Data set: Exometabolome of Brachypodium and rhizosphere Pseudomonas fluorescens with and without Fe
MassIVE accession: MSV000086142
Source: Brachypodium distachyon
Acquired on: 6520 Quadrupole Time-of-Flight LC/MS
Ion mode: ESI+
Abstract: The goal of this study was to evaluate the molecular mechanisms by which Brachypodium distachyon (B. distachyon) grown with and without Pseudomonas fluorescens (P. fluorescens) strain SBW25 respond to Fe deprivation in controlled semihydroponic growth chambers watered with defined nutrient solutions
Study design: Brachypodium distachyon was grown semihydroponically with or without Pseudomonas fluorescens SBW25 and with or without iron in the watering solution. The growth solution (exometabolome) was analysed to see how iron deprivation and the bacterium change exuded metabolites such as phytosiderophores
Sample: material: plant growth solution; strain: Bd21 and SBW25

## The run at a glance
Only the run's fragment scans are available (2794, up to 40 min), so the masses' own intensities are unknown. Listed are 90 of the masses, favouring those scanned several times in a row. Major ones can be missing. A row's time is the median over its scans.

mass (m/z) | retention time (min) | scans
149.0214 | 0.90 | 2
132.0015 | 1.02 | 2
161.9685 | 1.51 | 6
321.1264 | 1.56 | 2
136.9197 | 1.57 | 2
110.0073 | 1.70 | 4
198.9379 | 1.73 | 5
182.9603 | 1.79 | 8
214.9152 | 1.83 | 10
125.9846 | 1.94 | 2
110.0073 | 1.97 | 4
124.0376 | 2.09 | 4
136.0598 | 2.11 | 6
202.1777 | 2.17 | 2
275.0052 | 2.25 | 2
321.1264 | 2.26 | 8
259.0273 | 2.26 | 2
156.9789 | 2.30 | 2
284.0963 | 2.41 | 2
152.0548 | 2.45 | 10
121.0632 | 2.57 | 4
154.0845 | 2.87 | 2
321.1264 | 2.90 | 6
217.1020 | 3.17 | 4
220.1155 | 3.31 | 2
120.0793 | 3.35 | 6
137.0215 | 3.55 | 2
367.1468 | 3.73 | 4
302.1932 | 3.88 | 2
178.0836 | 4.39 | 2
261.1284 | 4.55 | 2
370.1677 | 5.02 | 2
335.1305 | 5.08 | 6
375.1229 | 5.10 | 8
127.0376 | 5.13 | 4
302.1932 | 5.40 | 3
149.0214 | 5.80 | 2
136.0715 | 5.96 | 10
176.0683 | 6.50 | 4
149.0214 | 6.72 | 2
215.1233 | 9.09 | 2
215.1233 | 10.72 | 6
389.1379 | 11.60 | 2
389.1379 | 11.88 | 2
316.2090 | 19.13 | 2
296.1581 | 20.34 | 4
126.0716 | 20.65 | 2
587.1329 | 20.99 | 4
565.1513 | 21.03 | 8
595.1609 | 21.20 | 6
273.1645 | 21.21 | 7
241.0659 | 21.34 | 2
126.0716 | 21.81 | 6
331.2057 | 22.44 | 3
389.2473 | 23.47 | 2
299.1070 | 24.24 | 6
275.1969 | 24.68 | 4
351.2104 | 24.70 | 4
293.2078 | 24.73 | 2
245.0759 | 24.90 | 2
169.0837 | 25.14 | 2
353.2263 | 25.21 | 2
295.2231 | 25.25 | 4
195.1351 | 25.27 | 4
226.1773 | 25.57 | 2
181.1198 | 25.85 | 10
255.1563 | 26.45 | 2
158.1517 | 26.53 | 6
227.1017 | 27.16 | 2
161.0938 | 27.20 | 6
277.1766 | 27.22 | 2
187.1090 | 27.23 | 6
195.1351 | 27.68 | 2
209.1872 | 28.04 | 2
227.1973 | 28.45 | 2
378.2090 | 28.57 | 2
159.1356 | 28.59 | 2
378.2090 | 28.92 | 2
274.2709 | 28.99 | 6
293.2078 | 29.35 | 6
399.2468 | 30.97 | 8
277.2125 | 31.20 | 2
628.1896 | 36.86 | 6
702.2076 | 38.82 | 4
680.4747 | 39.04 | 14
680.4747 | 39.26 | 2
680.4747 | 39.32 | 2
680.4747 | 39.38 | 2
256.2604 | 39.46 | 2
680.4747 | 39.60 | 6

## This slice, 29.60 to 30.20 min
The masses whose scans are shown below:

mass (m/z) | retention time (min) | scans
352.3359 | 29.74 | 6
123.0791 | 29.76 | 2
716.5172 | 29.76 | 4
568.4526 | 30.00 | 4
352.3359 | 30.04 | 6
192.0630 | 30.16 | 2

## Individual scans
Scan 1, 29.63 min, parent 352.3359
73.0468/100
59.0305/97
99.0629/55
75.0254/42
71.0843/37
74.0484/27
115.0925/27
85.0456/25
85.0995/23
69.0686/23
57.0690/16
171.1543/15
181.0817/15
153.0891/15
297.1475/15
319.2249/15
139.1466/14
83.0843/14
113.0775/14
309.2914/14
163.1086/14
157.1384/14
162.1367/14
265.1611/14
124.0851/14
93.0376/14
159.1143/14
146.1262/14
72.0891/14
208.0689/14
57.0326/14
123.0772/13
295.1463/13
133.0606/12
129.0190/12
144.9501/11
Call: Small ions: 139.1466 C10H19+, 85.0995 C6H13+, 83.0843 C6H11+, 71.0843 C5H11+, 69.0686 C5H9+, 57.0690 C4H9+, 57.0326 C3H5O+.

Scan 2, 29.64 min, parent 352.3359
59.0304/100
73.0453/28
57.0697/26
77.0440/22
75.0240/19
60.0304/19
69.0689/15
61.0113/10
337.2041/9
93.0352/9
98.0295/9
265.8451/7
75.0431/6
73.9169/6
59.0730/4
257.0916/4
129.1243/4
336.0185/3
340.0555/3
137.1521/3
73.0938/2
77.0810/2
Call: Small ions: 75.0431 C3H7O2+, 69.0689 C5H9+, 57.0697 C4H9+.

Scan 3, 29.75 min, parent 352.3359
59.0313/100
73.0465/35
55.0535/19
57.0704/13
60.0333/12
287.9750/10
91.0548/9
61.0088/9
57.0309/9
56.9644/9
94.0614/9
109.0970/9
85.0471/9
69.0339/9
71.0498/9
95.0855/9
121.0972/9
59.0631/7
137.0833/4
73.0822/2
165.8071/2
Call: Small ions: 95.0855 C7H11+, 69.0339 C4H5O+, 57.0704 C4H9+, 55.0535 C4H7+.

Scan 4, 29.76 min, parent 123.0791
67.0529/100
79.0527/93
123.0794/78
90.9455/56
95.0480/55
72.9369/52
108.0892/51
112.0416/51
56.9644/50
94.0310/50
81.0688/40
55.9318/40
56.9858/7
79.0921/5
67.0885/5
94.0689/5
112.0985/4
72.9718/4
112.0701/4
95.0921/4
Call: Best ion formula, uncertain: C8H11O+.

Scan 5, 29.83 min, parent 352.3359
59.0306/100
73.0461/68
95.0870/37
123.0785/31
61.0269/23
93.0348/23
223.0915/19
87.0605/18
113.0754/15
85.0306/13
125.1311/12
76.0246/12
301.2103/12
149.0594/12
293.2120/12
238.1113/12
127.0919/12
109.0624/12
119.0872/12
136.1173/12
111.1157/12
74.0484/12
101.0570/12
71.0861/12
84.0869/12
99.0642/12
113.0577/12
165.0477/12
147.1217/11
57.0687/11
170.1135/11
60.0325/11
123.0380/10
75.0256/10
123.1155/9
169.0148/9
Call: Small ions: 125.1311 C9H17+, 123.1155 C9H15+, 111.1157 C8H15+, 61.0269 C2H5O2+, 57.0687 C4H9+.

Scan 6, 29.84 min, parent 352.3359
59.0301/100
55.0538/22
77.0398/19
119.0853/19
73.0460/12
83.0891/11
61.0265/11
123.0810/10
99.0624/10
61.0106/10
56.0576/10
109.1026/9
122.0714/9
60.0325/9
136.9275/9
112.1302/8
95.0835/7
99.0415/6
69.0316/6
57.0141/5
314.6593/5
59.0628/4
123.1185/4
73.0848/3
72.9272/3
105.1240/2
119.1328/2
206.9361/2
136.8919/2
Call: Small ions: 119.0853 C9H11+, 55.0538 C4H7+.

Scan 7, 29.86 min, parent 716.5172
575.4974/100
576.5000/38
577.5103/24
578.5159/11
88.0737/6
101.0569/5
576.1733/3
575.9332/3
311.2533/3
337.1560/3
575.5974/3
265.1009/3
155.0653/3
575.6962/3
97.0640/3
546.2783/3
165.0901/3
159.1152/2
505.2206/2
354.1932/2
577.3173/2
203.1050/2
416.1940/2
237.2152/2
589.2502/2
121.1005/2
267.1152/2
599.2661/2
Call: Fragments are those of a phosphatidylethanolamine. Mass fits PE 34:2, C39H74NO8P, as [M+H]+.
Peak formulas, by exact mass: m/z 575.4974 C37H67O4+ (C2H8NO4P lost); m/z 577.5103 C37H69O4+ (C2H6NO4P lost)

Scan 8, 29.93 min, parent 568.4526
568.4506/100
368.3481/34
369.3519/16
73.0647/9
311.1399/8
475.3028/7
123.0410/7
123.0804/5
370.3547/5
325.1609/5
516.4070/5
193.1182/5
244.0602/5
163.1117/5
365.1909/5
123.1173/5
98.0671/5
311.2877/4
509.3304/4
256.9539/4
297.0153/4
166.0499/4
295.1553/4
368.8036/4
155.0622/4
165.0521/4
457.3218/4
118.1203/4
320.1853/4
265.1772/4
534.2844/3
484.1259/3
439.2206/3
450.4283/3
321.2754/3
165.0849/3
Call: Best ion formula, uncertain: C33H62NO6+. This scan alone may not settle the call.

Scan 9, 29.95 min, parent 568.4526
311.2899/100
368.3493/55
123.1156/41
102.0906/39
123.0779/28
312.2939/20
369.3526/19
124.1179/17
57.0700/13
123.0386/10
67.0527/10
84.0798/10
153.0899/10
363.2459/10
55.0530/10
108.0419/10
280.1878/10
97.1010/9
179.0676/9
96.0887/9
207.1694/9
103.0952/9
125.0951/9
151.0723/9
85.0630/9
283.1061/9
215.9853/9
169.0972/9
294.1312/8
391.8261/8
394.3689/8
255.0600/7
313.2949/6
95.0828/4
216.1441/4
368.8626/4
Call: Best ion formula, uncertain: C33H62NO6+.
Peak formulas, by exact mass: m/z 55.0530 C4H7+; m/z 57.0700 C4H9+; m/z 67.0527 C5H7+; m/z 84.0798 C5H10N+; m/z 85.0630 C5H9O+; m/z 97.1010 C7H13+; m/z 102.0906 C5H12NO+; m/z 123.1156 C9H15+; m/z 125.0951 C8H13O+; m/z 153.0899 C9H13O2+; m/z 280.1878 C16H26NO3+; m/z 311.2899 C20H39O2+; m/z 368.3493 C23H46NO2+

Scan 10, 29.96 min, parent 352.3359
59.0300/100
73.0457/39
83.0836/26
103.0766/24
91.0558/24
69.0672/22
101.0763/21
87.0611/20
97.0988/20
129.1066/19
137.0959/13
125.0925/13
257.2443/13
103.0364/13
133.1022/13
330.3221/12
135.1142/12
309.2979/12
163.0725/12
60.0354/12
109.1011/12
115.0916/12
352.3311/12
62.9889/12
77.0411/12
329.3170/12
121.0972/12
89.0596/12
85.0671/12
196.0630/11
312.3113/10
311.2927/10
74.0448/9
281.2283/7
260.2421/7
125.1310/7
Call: Small ions: 137.0959 C9H13O+, 125.1310 C9H17+, 109.1011 C8H13+, 89.0596 C4H9O2+.

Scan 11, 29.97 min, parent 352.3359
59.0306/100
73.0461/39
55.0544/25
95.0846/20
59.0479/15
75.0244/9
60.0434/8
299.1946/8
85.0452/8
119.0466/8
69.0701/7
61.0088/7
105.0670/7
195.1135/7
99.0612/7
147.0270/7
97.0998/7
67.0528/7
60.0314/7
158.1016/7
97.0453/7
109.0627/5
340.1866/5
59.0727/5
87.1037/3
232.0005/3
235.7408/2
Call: Small ions: 97.0998 C7H13+, 95.0846 C7H11+, 69.0701 C5H9+, 60.0434 C2H6NO+, 59.0479 C3H7O+, 55.0544 C4H7+.

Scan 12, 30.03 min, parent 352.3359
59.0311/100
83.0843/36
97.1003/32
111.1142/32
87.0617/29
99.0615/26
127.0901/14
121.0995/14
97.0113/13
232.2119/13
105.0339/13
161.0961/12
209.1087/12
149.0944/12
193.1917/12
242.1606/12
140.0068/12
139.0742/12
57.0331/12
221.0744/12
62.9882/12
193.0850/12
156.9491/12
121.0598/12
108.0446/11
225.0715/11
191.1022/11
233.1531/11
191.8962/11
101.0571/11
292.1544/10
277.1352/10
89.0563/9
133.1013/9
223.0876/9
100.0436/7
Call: Small ions: 121.0995 C9H13+, 97.1003 C7H13+, 83.0843 C6H11+, 57.0331 C3H5O+.

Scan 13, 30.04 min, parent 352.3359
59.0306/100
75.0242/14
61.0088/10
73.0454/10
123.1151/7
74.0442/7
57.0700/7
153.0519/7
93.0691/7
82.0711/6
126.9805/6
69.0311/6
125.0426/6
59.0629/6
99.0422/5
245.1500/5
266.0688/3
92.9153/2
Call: Small ions: 123.1151 C9H15+, 93.0691 C7H9+, 57.0700 C4H9+.

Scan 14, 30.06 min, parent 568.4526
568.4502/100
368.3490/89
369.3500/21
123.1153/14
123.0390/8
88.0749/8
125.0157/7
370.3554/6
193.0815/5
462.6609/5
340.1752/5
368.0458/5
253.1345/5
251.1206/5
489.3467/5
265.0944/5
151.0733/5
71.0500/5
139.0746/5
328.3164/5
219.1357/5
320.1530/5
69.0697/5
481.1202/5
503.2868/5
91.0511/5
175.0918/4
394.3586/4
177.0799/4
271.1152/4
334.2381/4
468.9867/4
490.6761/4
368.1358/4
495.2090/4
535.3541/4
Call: Best ion formula, uncertain: C33H62NO6+. This scan alone may not settle the call.
Peak formulas, by exact mass: m/z 69.0697 C5H9+; m/z 88.0749 C4H10NO+; m/z 123.1153 C9H15+; m/z 139.0746 C8H11O2+; m/z 151.0733 C9H11O2+; m/z 219.1357 C14H19O2+; m/z 271.1152 C13H19O6+; m/z 328.3164 C20H42NO2+; m/z 368.3490 C23H46NO2+; m/z 568.4502 C33H62NO6+ precursor

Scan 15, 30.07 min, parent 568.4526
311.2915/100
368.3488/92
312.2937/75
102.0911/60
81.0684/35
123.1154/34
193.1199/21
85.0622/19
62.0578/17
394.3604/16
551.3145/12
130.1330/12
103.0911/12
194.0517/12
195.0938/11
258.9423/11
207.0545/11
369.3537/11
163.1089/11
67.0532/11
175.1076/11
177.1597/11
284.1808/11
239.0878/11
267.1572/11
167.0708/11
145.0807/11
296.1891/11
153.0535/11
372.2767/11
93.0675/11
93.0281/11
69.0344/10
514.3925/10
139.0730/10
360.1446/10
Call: Best ion formula, uncertain: C33H62NO6+.
Peak formulas, by exact mass: m/z 67.0532 C5H7+; m/z 81.0684 C6H9+; m/z 102.0911 C5H12NO+; m/z 123.1154 C9H15+; m/z 153.0535 C8H9O3+; m/z 167.0708 C12H9N+•; m/z 193.1199 C12H17O2+; m/z 267.1572 C15H23O4+; m/z 311.2915 C20H39O2+; m/z 368.3488 C23H46NO2+

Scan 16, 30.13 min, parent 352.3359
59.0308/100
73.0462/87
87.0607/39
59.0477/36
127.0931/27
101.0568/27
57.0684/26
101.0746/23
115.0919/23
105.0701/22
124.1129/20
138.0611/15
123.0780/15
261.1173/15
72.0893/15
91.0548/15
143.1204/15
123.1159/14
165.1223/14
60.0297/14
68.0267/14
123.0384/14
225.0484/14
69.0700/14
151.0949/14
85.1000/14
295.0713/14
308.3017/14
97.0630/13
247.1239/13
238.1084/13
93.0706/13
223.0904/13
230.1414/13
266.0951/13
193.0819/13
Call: Small ions: 123.1159 C9H15+, 85.1000 C6H13+, 69.0700 C5H9+, 59.0477 C3H7O+, 57.0684 C4H9+.

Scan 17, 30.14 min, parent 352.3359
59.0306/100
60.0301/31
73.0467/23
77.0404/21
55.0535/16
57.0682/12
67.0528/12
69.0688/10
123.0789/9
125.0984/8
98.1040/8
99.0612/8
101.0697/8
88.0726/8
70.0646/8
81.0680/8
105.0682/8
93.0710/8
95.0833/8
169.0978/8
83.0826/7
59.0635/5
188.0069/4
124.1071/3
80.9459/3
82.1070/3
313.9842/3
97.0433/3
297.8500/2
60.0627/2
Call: Small ions: 105.0682 C8H9+, 101.0697 C4H9N2O+, 70.0646 C4H8N+, 69.0688 C5H9+, 55.0535 C4H7+.

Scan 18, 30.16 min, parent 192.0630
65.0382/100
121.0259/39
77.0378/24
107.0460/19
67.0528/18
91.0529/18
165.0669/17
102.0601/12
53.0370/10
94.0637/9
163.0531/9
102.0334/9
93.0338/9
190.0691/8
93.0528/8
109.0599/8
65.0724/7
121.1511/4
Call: Best ion formula, uncertain: C10H10NO3+. This spectrum alone may not be enough to confirm it.
Peak formulas, by exact mass: m/z 65.0382 C5H5+ (C5H5NO3 lost); m/z 67.0528 C5H7+ (C5H3NO3 lost); m/z 77.0378 C6H5+ (C4H5NO3 lost); m/z 91.0529 C7H7+ (C3H3NO3 lost); m/z 94.0637 C6H8N+ (C4H2O3 lost); m/z 102.0334 C7H4N+ (C3H6O3 lost)

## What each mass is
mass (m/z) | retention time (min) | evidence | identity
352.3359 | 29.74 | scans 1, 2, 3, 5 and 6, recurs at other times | unlabelled (perhaps background, or a peak's tail)
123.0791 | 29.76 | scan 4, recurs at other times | tentatively C8H11O+ (perhaps background, or a peak's tail)
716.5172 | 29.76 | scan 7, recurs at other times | PE 34:2, C39H74NO8P [M+H]+ (perhaps background, or a peak's tail)
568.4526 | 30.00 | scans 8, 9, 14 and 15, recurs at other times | tentatively C33H62NO6+ (perhaps background, or a peak's tail)
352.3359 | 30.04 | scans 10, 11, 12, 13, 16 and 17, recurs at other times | unlabelled (perhaps background, or a peak's tail)
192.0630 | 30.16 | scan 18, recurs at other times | tentatively C10H10NO3+ (perhaps background, or a peak's tail)